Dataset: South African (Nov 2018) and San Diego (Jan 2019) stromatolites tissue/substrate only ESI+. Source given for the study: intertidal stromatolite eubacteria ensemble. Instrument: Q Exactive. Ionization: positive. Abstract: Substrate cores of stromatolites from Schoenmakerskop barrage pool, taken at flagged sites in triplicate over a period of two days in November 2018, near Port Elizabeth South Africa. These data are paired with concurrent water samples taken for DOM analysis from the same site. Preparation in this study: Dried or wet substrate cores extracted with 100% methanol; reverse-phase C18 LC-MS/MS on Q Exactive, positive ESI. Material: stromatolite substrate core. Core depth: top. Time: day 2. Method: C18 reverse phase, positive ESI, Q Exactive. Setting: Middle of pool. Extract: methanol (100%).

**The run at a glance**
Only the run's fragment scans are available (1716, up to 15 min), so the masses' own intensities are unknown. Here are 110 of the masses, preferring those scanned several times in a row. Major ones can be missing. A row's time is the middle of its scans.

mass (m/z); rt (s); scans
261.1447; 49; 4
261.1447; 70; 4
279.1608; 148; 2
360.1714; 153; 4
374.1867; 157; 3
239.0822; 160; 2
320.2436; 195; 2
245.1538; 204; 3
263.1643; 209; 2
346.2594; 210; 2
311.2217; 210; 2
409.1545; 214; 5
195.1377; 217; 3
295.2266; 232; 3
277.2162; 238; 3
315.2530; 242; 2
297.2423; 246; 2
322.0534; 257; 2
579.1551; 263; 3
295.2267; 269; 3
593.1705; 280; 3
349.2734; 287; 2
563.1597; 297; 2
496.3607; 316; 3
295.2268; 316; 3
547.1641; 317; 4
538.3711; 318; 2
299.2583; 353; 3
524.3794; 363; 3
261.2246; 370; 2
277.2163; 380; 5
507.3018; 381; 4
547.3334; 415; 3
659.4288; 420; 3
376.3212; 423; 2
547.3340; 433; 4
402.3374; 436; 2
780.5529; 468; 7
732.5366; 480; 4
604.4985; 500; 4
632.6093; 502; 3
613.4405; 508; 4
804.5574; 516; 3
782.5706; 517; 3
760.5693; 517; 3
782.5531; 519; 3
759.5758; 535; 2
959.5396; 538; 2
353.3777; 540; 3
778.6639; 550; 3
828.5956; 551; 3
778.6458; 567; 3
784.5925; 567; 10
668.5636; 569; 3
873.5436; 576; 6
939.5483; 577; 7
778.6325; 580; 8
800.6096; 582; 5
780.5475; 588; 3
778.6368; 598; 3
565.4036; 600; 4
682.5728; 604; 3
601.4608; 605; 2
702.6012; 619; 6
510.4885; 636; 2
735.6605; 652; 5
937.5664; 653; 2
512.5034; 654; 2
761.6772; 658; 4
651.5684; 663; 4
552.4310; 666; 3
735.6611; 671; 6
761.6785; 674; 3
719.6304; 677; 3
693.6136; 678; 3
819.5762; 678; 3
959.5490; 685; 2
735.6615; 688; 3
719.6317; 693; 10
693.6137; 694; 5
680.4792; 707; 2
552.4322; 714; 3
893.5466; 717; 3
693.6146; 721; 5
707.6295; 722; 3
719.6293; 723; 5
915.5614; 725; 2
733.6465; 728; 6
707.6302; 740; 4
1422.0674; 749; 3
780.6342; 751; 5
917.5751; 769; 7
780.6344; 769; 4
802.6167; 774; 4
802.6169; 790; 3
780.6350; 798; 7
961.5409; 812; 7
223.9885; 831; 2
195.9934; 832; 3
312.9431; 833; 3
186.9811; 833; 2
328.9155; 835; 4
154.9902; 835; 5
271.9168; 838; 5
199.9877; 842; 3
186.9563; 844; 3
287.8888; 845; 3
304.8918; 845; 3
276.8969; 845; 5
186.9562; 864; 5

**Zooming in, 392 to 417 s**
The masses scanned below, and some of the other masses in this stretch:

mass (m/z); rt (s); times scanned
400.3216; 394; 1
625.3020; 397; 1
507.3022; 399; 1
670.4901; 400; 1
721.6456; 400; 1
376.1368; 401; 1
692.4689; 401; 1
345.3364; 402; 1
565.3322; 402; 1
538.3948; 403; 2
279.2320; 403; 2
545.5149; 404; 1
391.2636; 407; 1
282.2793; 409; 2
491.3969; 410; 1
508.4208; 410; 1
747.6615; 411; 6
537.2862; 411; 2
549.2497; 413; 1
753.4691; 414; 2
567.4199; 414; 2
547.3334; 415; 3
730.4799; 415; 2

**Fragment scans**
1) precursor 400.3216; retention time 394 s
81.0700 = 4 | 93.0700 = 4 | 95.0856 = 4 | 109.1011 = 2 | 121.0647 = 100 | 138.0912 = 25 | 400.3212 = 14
FA 18:2 amide of tyramine, C26H41NO2, [M+H]+ (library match). Could also be *NCc1cccc(OC)c1 with * = one 18:2 acyl chain.

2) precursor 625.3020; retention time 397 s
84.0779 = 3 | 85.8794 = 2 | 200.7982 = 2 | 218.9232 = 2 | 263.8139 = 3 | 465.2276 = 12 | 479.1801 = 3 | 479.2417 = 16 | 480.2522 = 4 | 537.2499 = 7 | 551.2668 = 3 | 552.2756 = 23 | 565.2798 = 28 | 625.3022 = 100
Ion C36H41N4O6+, likely [M+H]+ of C36H40N4O6; structure open. (p = 0.89). Class: Tetrapyrroles and derivatives.
Possible structures for C36H40N4O6 [M+H]+ (probability): COC(=O)CCC1=C(C)c2cc3[nH]c(cc3C)cc3[nH]c(cc4nc(cc1n2)C(CCC(=O)OC)=C4C)c(CCC(=O)OC)c3C 0.10; COC(=O)CCC1=C(C)c2cc3[nH]c(cc4[nH]c(cc5nc(cc1n2)C(CCC(=O)OC)=C5C)c(=C(C)O)c4C)c(=C(C)O)c3C 0.03; something else 0.87

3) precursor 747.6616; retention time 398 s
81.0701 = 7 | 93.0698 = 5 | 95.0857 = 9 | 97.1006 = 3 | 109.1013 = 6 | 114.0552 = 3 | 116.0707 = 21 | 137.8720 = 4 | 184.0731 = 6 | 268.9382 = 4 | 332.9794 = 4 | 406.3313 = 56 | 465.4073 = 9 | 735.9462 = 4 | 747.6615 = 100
Ranked ion formulas (unconfirmed): C46H87N2O5+ 0.68. Fragments with one fitting formula: 116.0707 C5H10NO2+, 109.1013 C8H13+, 95.0857 C7H11+, 93.0698 C7H9+, 81.0701 C6H9+.

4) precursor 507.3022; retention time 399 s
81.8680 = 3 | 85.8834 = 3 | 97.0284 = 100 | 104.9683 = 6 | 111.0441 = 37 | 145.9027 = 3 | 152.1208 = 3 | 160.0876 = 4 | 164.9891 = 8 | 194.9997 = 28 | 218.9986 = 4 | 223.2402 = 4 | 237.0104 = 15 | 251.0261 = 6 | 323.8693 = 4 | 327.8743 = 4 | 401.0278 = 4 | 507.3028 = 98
Ranked ion formulas (unconfirmed): C32H44O3P+ 0.37. Fragments with one fitting formula: 111.0441 C6H7O2+, 97.0284 C5H5O2+.

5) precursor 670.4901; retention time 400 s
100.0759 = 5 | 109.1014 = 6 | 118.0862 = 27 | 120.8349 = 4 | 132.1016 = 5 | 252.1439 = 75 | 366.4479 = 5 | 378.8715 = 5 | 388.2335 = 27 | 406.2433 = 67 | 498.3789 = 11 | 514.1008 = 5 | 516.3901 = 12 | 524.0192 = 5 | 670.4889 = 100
Ranked ion formulas (unconfirmed): C37H68NO9+ 0.41. Fragments with one fitting formula: 132.1016 C6H14NO2+, 118.0862 C5H12NO2+, 109.1014 C8H13+, 100.0759 C5H10NO+.

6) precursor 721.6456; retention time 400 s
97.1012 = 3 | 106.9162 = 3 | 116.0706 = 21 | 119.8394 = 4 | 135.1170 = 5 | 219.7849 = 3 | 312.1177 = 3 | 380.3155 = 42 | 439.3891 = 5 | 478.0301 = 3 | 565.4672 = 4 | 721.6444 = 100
Ranked ion formulas (unconfirmed): C44H85N2O5+ 0.74. Fragments with one fitting formula: 135.1170 C10H15+, 116.0706 C5H10NO2+, 97.1012 C7H13+.

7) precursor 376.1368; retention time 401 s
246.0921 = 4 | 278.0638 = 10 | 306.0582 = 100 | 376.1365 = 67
Ranked ion formulas (unconfirmed): C23H22NO2S+ 0.88. The first would be C23H21NO2S as [M+H]+.

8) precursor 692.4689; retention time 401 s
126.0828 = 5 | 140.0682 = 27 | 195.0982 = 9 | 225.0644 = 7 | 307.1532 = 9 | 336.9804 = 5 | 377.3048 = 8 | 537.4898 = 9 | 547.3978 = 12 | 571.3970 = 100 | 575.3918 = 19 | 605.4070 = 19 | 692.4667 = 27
Best ion formula, uncertain: C37H67NNaO9+. (p = 0.57)

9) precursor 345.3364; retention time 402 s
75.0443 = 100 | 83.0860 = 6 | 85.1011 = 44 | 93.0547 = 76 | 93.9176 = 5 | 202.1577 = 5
Composition C21H45O3+; not identified further. (p = 1.00) Class: Glycerolipids.

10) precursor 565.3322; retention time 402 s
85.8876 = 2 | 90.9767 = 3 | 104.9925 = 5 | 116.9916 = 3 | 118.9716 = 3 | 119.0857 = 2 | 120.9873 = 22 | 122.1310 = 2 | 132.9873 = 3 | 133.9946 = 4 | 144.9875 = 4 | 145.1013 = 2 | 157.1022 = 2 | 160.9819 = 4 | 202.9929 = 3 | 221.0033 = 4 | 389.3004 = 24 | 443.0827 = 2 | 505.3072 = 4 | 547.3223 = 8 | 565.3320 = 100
Ranked ion formulas (unconfirmed): C28H54O7PS+ 0.10. Precursor loses H2O to 547.3223, C6H8O6 to 389.3004. Fragments with one fitting formula: 145.1013 C11H13+, 119.0857 C9H11+.

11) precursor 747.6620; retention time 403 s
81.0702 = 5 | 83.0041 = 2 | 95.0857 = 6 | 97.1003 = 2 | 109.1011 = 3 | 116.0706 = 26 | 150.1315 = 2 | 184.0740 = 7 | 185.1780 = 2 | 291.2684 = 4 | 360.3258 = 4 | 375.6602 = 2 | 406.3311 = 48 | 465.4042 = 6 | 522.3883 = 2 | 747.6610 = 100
Fragments with one fitting formula: 116.0706 C5H10NO2+, 109.1011 C8H13+, 95.0857 C7H11+, 81.0702 C6H9+.

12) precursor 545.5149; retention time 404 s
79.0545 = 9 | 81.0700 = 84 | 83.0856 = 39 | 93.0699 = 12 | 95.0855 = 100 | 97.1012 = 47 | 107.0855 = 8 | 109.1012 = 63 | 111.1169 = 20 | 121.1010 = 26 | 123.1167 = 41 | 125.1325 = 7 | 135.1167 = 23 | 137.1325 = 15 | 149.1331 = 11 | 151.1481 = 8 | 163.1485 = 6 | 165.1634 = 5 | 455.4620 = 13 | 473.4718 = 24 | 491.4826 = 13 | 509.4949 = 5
Ion C33H69O5+, likely [M+H]+ of C33H68O5; structure open. (p = 0.98)

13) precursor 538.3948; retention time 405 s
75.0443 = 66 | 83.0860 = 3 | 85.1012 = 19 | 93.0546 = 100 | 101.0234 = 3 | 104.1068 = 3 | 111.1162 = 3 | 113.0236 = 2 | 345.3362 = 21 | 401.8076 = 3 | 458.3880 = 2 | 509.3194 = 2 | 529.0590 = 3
Ion C27H56NO9+, likely [M+NH4]+ of C27H52O9; structure open. (p = 0.99).
Possible structures for C27H52O9 [M+NH4]+ (probability): CCCCCCCCCCCCCCCCCCOCC(O)COC1OC(C(=O)O)C(O)C(O)C1O (in silico) 0.14; CCCCCCCCCCCCCCCCCCOCC(CO)OC1OC(C(=O)O)C(O)C(O)C1O (in silico) 0.03; something else 0.83

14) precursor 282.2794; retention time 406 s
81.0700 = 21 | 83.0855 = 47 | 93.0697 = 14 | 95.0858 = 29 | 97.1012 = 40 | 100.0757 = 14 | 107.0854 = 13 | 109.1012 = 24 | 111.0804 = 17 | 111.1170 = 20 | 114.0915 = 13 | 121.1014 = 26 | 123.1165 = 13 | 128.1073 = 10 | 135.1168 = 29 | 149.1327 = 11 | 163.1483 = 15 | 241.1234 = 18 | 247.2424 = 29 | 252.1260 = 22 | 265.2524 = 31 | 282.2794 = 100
Tentatively the lipid FA 18:1 amide (C18H35NO, [M+H]+). (p = 0.51)

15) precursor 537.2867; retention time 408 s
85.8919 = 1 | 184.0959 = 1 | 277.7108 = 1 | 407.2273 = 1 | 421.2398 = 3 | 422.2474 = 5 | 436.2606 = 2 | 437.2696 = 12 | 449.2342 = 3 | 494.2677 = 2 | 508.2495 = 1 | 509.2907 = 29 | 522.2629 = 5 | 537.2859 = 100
Ion C33H37N4O3+, likely [M+H]+ of C33H36N4O3; structure open. (p = 0.72).
Possible structures for C33H36N4O3 [M+H]+ (probability): C=Cc1c(C)c2[nH]c1=CC1=NC(=Cc3[nH]c4c(c3C)C(=O)OC(=O)C4C3N=C(C=2)C(C)C3CCC)C(CC)=C1C 0.14; C=Cc1c(C)c2cc3nc(c(C)c4nc(cc5[nH]c(cc1[nH]2)c(C)c5CC)C(C)=C4)C(CCC(=O)OC=O)C3C 0.10; C=Cc1c2[nH]c(c1C)C=C1NC(=C3CC(=O)OC(=O)c4c3[nH]c(c4C)C=c3[nH]c(c(C)c3CC)=C2)C(CC)C1C 0.04; something else 0.72

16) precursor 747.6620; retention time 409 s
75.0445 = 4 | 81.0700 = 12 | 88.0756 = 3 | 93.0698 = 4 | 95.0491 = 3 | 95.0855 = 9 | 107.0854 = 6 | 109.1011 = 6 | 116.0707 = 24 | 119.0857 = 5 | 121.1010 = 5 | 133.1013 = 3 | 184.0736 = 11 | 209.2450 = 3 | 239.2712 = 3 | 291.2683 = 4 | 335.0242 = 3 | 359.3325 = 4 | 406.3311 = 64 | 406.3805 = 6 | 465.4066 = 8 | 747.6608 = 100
Ranked ion formulas (unconfirmed): C46H87N2O5+ 0.29. Fragments with one fitting formula: 116.0707 C5H10NO2+, 109.1011 C8H13+, 107.0854 C8H11+, 95.0855 C7H11+, 81.0700 C6H9+.

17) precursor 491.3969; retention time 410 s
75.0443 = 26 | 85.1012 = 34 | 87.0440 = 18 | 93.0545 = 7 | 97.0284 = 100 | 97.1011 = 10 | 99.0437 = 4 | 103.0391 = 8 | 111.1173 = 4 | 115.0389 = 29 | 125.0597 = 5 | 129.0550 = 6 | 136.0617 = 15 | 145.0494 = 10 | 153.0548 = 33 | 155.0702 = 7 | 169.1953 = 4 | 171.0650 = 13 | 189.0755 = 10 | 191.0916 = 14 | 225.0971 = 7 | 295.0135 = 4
Ion C27H55O7+, likely [M+H]+ of C27H54O7; structure open. (p = 0.96).
Possible structures for C27H54O7 [M+H]+ (probability): CCCCCCCCC(C)CCCCCCCCCOCC(O)COC1C(O)C(O)C(O)C1O (in silico) 0.08; CCCCCCCCCCCCCCCCCCCOCC(CO)OC1OCC(O)C(O)C1O 0.04; CCCCCCCCCCCCCCCCCCCOCC(O)COC1C(O)C(O)C(O)C1O (in silico) 0.03; something else 0.85

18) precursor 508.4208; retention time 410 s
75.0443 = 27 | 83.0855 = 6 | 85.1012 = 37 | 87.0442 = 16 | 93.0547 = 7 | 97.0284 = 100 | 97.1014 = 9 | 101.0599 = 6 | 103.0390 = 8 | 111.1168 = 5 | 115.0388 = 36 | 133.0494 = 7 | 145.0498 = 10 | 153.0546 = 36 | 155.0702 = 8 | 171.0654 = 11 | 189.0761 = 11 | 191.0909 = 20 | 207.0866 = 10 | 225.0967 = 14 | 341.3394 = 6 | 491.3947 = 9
Ion C27H58NO7+, likely [M+NH4]+ of C27H54O7; structure open. (p = 1.00)

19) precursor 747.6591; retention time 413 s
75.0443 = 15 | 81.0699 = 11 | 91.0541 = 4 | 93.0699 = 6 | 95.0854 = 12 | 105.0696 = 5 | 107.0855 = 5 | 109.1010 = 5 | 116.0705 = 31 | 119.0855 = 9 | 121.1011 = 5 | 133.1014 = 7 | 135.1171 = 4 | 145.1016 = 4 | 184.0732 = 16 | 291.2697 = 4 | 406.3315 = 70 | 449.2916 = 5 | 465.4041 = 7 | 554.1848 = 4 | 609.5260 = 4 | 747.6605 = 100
Ranked ion formulas (unconfirmed): C46H87N2O5+ 0.19. Fragments with one fitting formula: 119.0855 C9H11+, 116.0705 C5H10NO2+, 95.0854 C7H11+, 81.0699 C6H9+, 75.0443 C3H7O2+.

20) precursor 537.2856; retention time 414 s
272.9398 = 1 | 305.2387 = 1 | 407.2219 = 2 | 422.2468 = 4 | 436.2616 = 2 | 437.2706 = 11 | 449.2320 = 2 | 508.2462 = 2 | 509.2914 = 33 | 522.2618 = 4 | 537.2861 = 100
Ion C33H37N4O3+, likely [M+H]+ of C33H36N4O3; structure open. (p = 0.72). Class: Tetrapyrroles and derivatives.
Possible structures for C33H36N4O3 [M+H]+ (probability): C=Cc1c(C)c2[nH]c1=CC1=NC(=Cc3[nH]c4c(c3C)C(=O)OC(=O)C4C3N=C(C=2)C(C)C3CCC)C(CC)=C1C 0.14; C=Cc1c(C)c2cc3nc(c(C)c4nc(cc5[nH]c(cc1[nH]2)c(C)c5CC)C(C)=C4)C(CCC(=O)OC=O)C3C 0.10; C=Cc1c2[nH]c(c1C)C=C1NC(=C3CC(=O)OC(=O)c4c3[nH]c(c4C)C=c3[nH]c(c(C)c3CC)=C2)C(CC)C1C 0.04; something else 0.72

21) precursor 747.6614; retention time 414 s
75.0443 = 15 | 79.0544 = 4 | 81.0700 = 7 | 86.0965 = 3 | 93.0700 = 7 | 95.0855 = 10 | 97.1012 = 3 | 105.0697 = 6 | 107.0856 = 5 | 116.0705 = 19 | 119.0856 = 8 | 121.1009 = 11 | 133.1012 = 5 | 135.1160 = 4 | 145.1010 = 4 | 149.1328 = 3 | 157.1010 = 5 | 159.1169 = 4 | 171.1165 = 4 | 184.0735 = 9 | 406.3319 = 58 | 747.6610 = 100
Ranked ion formulas (unconfirmed): C46H87N2O5+ 0.42. Fragments with one fitting formula: 121.1009 C9H13+, 119.0856 C9H11+, 116.0705 C5H10NO2+, 95.0855 C7H11+, 75.0443 C3H7O2+.

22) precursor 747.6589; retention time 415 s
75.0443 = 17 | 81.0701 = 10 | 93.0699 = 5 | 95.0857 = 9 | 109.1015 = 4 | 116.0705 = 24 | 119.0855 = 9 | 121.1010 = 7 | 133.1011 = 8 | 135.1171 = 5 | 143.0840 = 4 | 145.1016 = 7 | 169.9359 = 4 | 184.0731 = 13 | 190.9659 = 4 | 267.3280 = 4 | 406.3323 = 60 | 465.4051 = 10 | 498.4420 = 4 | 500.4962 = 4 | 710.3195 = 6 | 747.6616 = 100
Fragments with one fitting formula: 119.0855 C9H11+, 116.0705 C5H10NO2+, 95.0857 C7H11+, 81.0701 C6H9+, 75.0443 C3H7O2+.

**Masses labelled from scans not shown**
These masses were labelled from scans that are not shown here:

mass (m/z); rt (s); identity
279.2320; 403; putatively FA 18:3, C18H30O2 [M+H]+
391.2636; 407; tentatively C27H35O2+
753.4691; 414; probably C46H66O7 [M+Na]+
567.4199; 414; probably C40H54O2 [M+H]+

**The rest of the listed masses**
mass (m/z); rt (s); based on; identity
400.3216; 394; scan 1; putatively FA 18:2 amide of tyramine or an isomer, C26H41NO2 [M+H]+
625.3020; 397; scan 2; probably C36H40N4O6 [M+H]+
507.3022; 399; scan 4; unassigned
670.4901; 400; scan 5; unassigned
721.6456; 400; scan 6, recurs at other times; unassigned (perhaps background, or a peak's tail)
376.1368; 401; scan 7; unassigned
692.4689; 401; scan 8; tentatively C37H67NNaO9+
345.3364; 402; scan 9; C21H45O3+
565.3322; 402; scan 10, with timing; probably [M+2Na-H]+ of the molecule that gives 538.3948 (C27H52O9)
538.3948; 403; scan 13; probably C27H52O9 [M+NH4]+
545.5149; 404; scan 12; probably C33H68O5 [M+H]+
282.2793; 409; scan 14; tentatively FA 18:1 amide, C18H35NO [M+H]+, usually a lab contaminant
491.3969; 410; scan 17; probably C27H54O7 [M+H]+
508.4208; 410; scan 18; probably C27H54O7 [M+NH4]+
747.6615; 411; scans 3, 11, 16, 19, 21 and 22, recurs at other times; unassigned (perhaps background, or a peak's tail)
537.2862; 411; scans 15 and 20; probably C33H36N4O3 [M+H]+
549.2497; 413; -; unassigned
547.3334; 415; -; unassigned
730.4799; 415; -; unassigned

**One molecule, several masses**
- At 403 s, 2 masses probably come from one molecule, C27H52O9: 538.3948 [M+NH4]+ and 565.3322 [M+2Na-H]+.